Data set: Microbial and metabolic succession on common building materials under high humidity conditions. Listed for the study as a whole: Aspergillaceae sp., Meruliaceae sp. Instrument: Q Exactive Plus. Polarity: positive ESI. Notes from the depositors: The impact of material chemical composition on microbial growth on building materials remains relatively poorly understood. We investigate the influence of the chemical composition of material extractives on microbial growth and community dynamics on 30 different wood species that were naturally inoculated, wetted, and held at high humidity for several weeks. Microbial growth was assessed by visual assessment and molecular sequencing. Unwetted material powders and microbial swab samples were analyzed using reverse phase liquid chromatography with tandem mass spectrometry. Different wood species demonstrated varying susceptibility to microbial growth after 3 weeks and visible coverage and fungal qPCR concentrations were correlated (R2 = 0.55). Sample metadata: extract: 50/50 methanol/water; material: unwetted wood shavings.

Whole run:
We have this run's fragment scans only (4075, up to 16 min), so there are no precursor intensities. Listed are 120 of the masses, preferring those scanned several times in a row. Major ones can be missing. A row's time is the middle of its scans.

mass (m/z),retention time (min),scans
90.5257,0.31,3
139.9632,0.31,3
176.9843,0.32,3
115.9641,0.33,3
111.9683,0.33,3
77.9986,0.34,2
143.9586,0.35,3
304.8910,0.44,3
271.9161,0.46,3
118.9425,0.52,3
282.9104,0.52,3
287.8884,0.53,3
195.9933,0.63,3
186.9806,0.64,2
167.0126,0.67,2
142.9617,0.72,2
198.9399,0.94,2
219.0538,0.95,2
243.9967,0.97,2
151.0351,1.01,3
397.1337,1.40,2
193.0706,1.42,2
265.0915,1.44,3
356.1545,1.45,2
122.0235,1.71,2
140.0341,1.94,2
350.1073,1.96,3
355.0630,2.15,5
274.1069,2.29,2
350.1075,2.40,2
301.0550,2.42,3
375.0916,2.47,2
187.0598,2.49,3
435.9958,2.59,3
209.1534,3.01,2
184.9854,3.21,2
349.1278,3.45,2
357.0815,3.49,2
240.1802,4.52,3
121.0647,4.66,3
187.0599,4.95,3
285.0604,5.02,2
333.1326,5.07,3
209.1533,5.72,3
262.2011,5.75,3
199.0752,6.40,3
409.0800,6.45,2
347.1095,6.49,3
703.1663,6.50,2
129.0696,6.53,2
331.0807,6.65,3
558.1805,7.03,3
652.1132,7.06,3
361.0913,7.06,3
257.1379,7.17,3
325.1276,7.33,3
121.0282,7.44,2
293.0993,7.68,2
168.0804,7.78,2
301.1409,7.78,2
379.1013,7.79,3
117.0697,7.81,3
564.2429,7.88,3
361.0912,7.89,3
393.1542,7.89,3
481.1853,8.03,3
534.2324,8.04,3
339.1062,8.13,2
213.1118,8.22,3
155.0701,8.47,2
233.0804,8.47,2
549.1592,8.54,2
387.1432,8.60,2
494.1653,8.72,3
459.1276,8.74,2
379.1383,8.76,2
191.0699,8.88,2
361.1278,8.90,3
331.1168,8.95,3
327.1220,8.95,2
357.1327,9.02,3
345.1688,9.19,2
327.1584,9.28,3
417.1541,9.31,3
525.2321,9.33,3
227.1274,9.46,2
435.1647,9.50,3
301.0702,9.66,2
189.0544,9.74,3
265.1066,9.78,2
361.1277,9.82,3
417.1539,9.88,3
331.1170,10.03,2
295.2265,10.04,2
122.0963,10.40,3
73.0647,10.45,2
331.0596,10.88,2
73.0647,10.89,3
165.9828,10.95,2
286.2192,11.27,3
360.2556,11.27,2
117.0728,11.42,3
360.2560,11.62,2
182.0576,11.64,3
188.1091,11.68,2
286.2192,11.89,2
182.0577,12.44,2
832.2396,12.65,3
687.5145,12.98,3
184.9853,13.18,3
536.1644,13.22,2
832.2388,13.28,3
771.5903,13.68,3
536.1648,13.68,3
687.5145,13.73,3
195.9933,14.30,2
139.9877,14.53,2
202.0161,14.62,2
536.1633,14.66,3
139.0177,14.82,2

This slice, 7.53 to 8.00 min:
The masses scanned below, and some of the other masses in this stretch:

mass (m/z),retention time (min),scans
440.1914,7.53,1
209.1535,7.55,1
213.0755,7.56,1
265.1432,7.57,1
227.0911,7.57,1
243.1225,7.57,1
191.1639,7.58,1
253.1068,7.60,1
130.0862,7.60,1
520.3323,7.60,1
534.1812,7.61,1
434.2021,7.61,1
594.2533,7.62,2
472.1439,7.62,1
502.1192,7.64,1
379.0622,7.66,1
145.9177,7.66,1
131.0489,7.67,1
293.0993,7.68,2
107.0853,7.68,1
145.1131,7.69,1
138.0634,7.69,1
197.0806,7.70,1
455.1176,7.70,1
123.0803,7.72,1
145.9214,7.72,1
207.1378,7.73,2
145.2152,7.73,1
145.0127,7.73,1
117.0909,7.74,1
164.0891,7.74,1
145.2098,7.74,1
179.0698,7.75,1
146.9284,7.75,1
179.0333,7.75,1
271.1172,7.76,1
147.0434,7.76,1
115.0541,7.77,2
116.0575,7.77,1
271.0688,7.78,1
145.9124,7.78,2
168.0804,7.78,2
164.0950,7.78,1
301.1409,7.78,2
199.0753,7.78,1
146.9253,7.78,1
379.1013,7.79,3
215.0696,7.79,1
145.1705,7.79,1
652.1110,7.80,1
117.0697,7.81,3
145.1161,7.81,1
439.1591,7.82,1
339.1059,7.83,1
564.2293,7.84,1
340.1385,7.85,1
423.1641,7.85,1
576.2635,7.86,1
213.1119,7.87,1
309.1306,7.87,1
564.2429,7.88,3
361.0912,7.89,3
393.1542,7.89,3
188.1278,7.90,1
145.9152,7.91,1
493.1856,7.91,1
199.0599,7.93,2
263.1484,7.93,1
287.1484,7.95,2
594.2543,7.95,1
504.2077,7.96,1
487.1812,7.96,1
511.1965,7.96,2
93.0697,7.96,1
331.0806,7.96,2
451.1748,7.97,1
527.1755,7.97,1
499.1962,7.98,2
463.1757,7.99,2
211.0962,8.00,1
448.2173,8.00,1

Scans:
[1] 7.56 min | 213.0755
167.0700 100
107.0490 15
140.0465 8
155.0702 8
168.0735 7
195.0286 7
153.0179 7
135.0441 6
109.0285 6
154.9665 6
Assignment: Likely formula C10H12O5 ([M+H]+, ion C10H13O5+).
Peaks:
107.0490 C7H7O+
109.0285 C6H5O2+
135.0441 C8H7O2+
153.0179 C7H5O4+
155.0702 C8H11O3+
167.0700 C9H11O3+
Structure candidates for C10H12O5 [M+H]+, most likely first:
Danielone, COc1cc(C(=O)CO)cc(OC)c1O, p=11%
something else, p=89%

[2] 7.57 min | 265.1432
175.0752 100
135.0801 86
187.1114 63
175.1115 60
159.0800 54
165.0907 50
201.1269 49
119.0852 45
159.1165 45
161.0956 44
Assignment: Ion formula C15H21O4+; adduct and structure open.
Peaks:
119.0852 C9H11+
135.0801 C9H11O+
159.0800 C11H11O+
159.1165 C12H15+
161.0956 C11H13O+
165.0907 C10H13O2+
175.0752 C11H11O2+
175.1115 C12H15O+
187.1114 C13H15O+
201.1269 C14H17O+

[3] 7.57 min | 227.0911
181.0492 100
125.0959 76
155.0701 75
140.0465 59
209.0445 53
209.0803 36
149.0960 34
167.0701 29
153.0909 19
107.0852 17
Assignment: Likely formula C11H14O5 ([M+H]+, ion C11H15O5+). Likely class: Organooxygen compounds.
Peaks:
107.0852 C8H11+
125.0959 C8H13O+
140.0465 C7H8O3+•
149.0960 C10H13O+
153.0909 C9H13O2+
155.0701 C8H11O3+
167.0701 C9H11O3+
181.0492 C9H9O4+
209.0803 C11H13O4+
Structure candidates for C11H14O5 [M+H]+, most likely first:
COc1cc(C(=O)CCO)cc(OC)c1O, p=40%
something else, p=60%

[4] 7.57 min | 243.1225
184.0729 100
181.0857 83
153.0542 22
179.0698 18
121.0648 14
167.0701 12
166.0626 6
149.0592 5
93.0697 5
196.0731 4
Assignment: Formula C12H18O5 ([M+H]+), rings plus double bonds: 4. No structure assigned.
Peaks:
93.0697 C7H9+
121.0648 C8H9O+
149.0592 C9H9O2+
153.0542 C8H9O3+
167.0701 C9H11O3+
179.0698 C10H11O3+
181.0857 C10H13O3+

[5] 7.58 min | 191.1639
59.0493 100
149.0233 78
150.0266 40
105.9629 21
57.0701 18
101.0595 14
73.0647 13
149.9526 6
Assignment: Likely formula C10H22O3 ([M+H]+, ion C10H23O3+). Likely class: Organooxygen compounds.
Peaks:
57.0701 C4H9+
59.0493 C3H7O+
73.0647 C4H9O+
101.0595 C5H9O2+
Structure candidates for C10H22O3 [M+H]+, most likely first:
1-(1-butoxypropan-2-yloxy)propan-2-ol, CCCCOCC(C)OCC(C)O, p=20%
2-(2-butoxypropoxy)propan-1-ol, CCCCOC(C)COC(C)CO, p=4%
something else, p=76%

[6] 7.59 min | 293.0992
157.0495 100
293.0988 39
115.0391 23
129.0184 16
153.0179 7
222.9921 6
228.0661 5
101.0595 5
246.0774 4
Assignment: Best ion formula, uncertain: C13H18NaO6+. This ion alone may not settle the call.
Peaks:
101.0595 C5H9O2+
115.0391 C5H7O3+
129.0184 C5H5O4+
153.0179 C7H5O4+
157.0495 C7H9O4+
293.0988 precursor

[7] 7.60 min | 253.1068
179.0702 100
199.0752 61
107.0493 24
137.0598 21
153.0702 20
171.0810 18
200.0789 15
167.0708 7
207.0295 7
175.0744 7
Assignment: Likely formula C13H16O5 ([M+H]+, ion C13H17O5+).
Peaks:
107.0493 C7H7O+
137.0598 C8H9O2+
153.0702 C12H9+
167.0708 C9H11O3+
171.0810 C12H11O+
175.0744 C11H11O2+
179.0702 C10H11O3+
199.0752 C13H11O2+

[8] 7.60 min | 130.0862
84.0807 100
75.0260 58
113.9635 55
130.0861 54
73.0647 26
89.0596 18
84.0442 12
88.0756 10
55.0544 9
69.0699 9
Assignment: Likely formula C6H11NO2 ([M+H]+, ion C6H12NO2+).
Peaks:
55.0544 C4H7+
69.0699 C5H9+
73.0647 C4H9O+
84.0442 C4H6NO+
84.0807 C5H10N+
88.0756 C4H10NO+
89.0596 C4H9O2+
130.0861 precursor
Structure candidates for C6H11NO2 [M+H]+, most likely first:
Pipecolic acid, O=C(O)C1CCCCN1, p=11%
cycloleucine, NC1(C(=O)O)CCCC1, p=4%
something else, p=85%

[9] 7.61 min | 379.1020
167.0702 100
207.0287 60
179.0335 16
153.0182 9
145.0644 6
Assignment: Likely formula C18H18O9 ([M+H]+, ion C18H19O9+).
Peaks:
145.0644 C10H9O+
153.0182 C7H5O4+
167.0702 C9H11O3+
179.0335 C9H7O4+
207.0287 C10H7O5+

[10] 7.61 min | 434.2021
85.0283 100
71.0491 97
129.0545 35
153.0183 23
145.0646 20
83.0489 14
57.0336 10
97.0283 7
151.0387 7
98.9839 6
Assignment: Likely formula C19H28O10 ([M+NH4]+, ion C19H32NO10+). Likely class: Organooxygen compounds.
Peaks:
57.0336 C3H5O+
71.0491 C4H7O+
83.0489 C5H7O+
85.0283 C4H5O2+
97.0283 C5H5O2+
129.0545 C6H9O3+
145.0646 C10H9O+
151.0387 C8H7O3+
153.0183 C7H5O4+
Structure candidates for C19H28O10 [M+NH4]+, most likely first:
hydrangeifolin I, CC1OC(OCC2OC(OCc3ccccc3)C(O)C(O)C2O)C(O)C(O)C1O, p=15%
CC1OC(OC2C(OCc3ccccc3)OC(CO)C(O)C2O)C(O)C(O)C1O, p=12%
something else, p=73%

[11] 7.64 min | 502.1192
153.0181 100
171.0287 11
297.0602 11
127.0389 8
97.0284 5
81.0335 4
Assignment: Neutral formula C20H20O14 ([M+NH4]+); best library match [3,4,5-trihydroxy-6-(3,4,5-trihydroxybenzoyl)oxyoxan-2-yl]methyl 3,4,5-trihydroxybenzoate, SMILES O=C(OCC1OC(OC(=O)c2cc(O)c(O)c(O)c2)C(O)C(O)C1O)c1cc(O)c(O)c(O)c1. Regioisomers cannot be ruled out by MS2. Belongs to Phenylpropanoids and polyketides / Tannins.
Peaks:
81.0335 C5H5O+
97.0284 C5H5O2+
127.0389 C6H7O3+
153.0181 C7H5O4+
171.0287 C7H7O5+
297.0602 C13H13O8+

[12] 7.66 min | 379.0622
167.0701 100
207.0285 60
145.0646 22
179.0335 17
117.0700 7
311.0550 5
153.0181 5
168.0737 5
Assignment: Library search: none. Formula: undetermined. Small ions: 167.0701 C9H11O3+, 117.0700 C9H9+.

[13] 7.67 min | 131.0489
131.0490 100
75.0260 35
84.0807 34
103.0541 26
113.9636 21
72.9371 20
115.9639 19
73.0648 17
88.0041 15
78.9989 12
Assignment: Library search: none. Formula: undetermined. Precursor loses CO to 103.0541. Small ions: 103.0541 C8H7+, 84.0807 C5H10N+. Commonly read as 84.0807 (lysine or pipecolate immonium), though other structures fit.

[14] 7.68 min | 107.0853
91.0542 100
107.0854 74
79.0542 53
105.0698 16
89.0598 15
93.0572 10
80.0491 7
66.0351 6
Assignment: Ion formula C8H11+; adduct and structure open.
Peaks:
79.0542 C6H7+
91.0542 C7H7+
107.0854 precursor

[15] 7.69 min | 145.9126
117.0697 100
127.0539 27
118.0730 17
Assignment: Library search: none. Formula: undetermined.

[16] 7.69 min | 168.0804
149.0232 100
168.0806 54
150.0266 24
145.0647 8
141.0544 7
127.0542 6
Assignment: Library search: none. Formula: undetermined. Small ions: 127.0542 C10H7+.

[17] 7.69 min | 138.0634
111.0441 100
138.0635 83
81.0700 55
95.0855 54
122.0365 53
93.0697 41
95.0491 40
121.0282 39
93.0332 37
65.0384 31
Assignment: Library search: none. Formula: undetermined.

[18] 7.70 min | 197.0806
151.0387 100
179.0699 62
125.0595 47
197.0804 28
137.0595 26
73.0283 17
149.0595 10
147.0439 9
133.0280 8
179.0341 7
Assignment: Ion formula C10H13O4+; adduct and structure open. Likely class: Organooxygen compounds.
Peaks:
73.0283 C3H5O2+
125.0595 C7H9O2+
133.0280 C8H5O2+
137.0595 C8H9O2+
147.0439 C9H7O2+
149.0595 C9H9O2+
151.0387 C8H7O3+
179.0699 C10H11O3+
197.0804 precursor

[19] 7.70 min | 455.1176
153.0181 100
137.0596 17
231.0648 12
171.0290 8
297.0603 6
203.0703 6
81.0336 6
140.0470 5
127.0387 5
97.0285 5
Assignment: Likely formula C20H22O12 ([M+H]+, ion C20H23O12+). Likely class: Organooxygen compounds.
Peaks:
81.0336 C5H5O+
97.0285 C5H5O2+
127.0387 C6H7O3+
137.0596 C8H9O2+
153.0181 C7H5O4+
171.0290 C7H7O5+
203.0703 C12H11O3+
231.0648 C13H11O4+
297.0603 C13H13O8+

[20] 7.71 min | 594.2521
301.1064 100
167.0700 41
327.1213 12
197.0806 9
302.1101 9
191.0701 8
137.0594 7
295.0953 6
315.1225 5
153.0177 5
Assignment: Likely formula C29H36O12 ([M+NH4]+, ion C29H40NO12+).
Peaks:
137.0594 C8H9O2+
153.0177 C7H5O4+
167.0700 C9H11O3+
191.0701 C11H11O3+
197.0806 C10H13O4+
295.0953 C18H15O4+
301.1064 C17H17O5+
315.1225 C18H19O5+
327.1213 C19H19O5+

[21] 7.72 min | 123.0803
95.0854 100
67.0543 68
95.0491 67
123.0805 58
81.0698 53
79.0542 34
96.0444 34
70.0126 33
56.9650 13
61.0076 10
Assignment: Likely formula C8H10O ([M+H]+, ion C8H11O+).
Peaks:
67.0543 C5H7+
79.0542 C6H7+
81.0698 C6H9+
95.0491 C6H7O+
95.0854 C7H11+
123.0805 precursor
Structure candidates for C8H10O [M+H]+, most likely first:
4-Ethylphenol, CCc1ccc(O)cc1, p=6%
2-Phenylethanol, OCCc1ccccc1, p=3%
2-Ethylphenol, CCc1ccccc1O, p=3%
something else, p=88%

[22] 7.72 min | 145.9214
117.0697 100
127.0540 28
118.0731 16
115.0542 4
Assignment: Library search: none. Formula: undetermined.

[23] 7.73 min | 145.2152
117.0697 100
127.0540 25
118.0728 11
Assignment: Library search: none. Formula: undetermined.

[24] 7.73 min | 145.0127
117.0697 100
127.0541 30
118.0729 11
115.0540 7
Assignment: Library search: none. Formula: undetermined.

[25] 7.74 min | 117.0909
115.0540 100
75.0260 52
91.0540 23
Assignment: Likely formula C6H12O2 ([M+H]+, ion C6H13O2+).

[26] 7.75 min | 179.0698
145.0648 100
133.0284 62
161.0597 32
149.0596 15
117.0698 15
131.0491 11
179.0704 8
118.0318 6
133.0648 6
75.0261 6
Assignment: Ion formula C10H11O3+; adduct and structure open.
Peaks:
117.0698 C9H9+
131.0491 C9H7O+
133.0284 C8H5O2+
133.0648 C9H9O+
149.0596 C9H9O2+
161.0597 C10H9O2+
179.0704 precursor

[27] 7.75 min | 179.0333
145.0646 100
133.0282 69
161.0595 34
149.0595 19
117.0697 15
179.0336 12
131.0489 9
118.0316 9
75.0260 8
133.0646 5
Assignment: Best ion formula, uncertain: C9H7O4+. Possibly formed in the source. Much of the strong signal is not assigned to this ion.

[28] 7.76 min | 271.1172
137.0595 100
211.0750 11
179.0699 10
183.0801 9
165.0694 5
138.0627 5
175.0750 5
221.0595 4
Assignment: Likely formula C13H18O6 ([M+H]+, ion C13H19O6+).
Peaks:
137.0595 C8H9O2+
175.0750 C11H11O2+
179.0699 C10H11O3+
Structure candidates for C13H18O6 [M+H]+, most likely first:
COc1cc(CCC(=O)OCC(O)CO)ccc1O (in silico), p=10%
COc1ccc(CCC(=O)OCC(O)CO)cc1O (in silico), p=3%
COc1cc(CCC(=O)OC(CO)CO)ccc1O (in silico), p=3%
something else, p=84%

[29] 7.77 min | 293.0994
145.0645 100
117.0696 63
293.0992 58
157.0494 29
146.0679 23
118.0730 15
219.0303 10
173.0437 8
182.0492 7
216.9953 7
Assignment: Elutes with scan 28, and together they fit one molecule, C13H18O6, as [M+H]+ there and [M+Na]+ here. The ion is then C13H18NaO6+.
Peaks:
117.0696 C9H9+
145.0645 C10H9O+
157.0494 C7H9O4+
173.0437 C7H9O5+
293.0992 precursor

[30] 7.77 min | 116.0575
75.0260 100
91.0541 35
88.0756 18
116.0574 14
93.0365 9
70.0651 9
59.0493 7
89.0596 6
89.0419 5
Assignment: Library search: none. Formula: undetermined. Small ions: 70.0651 C4H8N+, 59.0493 C3H7O+.

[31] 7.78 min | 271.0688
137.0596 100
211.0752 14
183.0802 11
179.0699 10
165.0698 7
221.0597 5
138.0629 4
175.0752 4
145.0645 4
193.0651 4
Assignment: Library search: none. Formula: undetermined. Small ions: 137.0596 C8H9O2+.

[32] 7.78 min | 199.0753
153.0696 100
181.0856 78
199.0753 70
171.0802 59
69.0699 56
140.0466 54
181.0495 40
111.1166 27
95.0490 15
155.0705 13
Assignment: Likely formula C13H10O2 ([M+H]+, ion C13H11O2+).

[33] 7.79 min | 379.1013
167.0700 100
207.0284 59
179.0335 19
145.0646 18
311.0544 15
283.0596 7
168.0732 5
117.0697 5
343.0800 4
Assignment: Likely formula C18H18O9 ([M+H]+, ion C18H19O9+).
Peaks:
117.0697 C9H9+
145.0646 C10H9O+
167.0700 C9H11O3+
179.0335 C9H7O4+
207.0284 C10H7O5+
283.0596 C16H11O5+
311.0544 C17H11O6+
343.0800 C18H15O7+

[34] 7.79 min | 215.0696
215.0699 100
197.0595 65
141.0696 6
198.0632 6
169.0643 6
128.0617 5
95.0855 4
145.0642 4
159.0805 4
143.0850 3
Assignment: Best ion formula, uncertain: C13H11O3+.
Peaks:
141.0696 C11H9+
143.0850 C11H11+
145.0642 C10H9O+
159.0805 C11H11O+
169.0643 C12H9O+
197.0595 C13H9O2+
215.0699 precursor

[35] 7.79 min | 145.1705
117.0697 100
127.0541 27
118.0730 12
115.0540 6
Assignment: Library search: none. Formula: undetermined.

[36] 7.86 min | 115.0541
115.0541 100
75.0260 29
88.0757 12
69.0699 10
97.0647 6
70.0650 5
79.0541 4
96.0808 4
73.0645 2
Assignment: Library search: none. Formula: undetermined.

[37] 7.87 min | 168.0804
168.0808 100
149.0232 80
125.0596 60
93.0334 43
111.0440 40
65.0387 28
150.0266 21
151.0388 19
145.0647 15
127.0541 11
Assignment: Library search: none. Formula: undetermined. Small ions: 127.0541 C10H7+, 65.0387 C5H5+.

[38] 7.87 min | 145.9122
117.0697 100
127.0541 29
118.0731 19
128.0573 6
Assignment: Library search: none. Formula: undetermined.

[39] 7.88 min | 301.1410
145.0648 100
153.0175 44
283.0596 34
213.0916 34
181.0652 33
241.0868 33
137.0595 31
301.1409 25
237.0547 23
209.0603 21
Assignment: Best ion formula, uncertain: C16H22NaO4+.
Peaks:
137.0595 C8H9O2+
145.0648 C10H9O+
153.0175 C7H5O4+
181.0652 C13H9O+
213.0916 C14H13O2+
301.1409 precursor

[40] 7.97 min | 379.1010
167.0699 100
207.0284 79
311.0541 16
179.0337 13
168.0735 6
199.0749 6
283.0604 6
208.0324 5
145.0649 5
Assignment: Likely formula C18H18O9 ([M+H]+, ion C18H19O9+).
Peaks:
145.0649 C10H9O+
167.0699 C9H11O3+
179.0337 C9H7O4+
199.0749 C13H11O2+
207.0284 C10H7O5+
283.0604 C16H11O5+
311.0541 C17H11O6+

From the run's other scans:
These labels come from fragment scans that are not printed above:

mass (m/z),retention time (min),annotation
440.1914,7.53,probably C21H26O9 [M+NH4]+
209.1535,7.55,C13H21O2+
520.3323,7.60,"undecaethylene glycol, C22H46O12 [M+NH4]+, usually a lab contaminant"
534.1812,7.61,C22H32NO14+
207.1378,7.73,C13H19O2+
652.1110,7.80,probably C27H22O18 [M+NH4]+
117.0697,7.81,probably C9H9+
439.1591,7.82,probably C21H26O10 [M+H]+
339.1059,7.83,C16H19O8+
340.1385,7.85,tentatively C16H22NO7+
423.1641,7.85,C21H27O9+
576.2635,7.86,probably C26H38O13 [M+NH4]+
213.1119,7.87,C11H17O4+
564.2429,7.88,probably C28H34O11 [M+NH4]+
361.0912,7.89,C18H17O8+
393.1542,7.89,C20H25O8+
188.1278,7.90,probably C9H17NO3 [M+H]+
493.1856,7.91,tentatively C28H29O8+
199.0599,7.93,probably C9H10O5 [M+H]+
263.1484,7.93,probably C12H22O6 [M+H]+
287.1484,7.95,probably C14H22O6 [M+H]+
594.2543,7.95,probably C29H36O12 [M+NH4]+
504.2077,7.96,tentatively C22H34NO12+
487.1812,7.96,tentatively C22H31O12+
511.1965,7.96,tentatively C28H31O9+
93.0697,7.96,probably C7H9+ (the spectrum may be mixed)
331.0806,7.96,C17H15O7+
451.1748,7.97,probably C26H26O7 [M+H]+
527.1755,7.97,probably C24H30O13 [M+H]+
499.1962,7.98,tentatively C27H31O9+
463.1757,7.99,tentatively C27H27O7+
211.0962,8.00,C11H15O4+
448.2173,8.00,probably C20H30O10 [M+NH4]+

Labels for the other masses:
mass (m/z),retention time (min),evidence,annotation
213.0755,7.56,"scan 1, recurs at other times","probably C10H12O5 [M+H]+ (perhaps background, or a peak's tail)"
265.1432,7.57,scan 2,C15H21O4+
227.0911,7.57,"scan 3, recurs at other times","probably C11H14O5 [M+H]+ (perhaps background, or a peak's tail)"
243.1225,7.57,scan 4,probably C12H18O5 [M+H]+
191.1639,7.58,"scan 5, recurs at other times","probably C10H22O3 [M+H]+ (perhaps background, or a peak's tail)"
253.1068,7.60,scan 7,probably C13H16O5 [M+H]+
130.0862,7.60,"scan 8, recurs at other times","probably C6H11NO2 [M+H]+ (perhaps background, or a peak's tail)"
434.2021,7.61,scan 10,probably C19H28O10 [M+NH4]+
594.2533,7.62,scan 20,probably C29H36O12 [M+NH4]+
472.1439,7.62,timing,probably [M+NH4]+ of the molecule that gives 455.1176 (C20H22O12)
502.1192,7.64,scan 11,"putatively [3,4,5-trihydroxy-6-(3,4,5-trihydroxybenzoyl)oxyoxan-2-yl]methyl 3,4,5-trihydroxybenzoate or an isomer, C20H20O14 [M+NH4]+"
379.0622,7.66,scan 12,unknown
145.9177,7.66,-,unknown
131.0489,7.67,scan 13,unknown
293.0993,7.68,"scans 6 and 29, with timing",probably [M+Na]+ of the molecule that gives 271.1172 (C13H18O6)
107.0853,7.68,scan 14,C8H11+
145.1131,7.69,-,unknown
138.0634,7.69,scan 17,unknown
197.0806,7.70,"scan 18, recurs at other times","C10H13O4+ (perhaps background, or a peak's tail)"
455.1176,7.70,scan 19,probably C20H22O12 [M+H]+
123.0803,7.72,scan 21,probably C8H10O [M+H]+
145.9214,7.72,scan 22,unknown
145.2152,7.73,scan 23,unknown
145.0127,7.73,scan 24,unknown
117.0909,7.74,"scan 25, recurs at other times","probably C6H12O2 [M+H]+ (perhaps background, or a peak's tail)"
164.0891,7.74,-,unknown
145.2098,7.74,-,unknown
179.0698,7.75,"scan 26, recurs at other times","C10H11O3+ (perhaps background, or a peak's tail)"
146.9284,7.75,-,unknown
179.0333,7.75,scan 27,tentatively C9H7O4+ (the spectrum may be mixed)
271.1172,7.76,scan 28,probably C13H18O6 [M+H]+
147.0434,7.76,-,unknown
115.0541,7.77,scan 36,unknown
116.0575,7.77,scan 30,unknown
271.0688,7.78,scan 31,unknown
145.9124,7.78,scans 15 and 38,unknown
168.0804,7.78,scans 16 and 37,unknown
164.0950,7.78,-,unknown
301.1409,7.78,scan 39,tentatively C16H22NaO4+
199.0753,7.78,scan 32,probably C13H10O2 [M+H]+
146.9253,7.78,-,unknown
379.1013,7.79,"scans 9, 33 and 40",probably C18H18O9 [M+H]+
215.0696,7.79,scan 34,tentatively C13H11O3+
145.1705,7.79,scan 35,unknown
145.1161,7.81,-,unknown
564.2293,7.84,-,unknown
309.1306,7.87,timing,probably [M+Na]+ of the molecule that gives 287.1484 (C14H22O6)
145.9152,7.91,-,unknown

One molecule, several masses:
- At 7.70 min, 2 masses probably come from one molecule, C20H22O12: 455.1176 [M+H]+ and 472.1439 [M+NH4]+.
- At 7.76 min, 2 masses probably come from one molecule, C13H18O6: 271.1172 [M+H]+ and 293.0993 [M+Na]+.
- At 7.95 min, 2 masses probably come from one molecule, C14H22O6: 287.1484 [M+H]+ and 309.1306 [M+Na]+.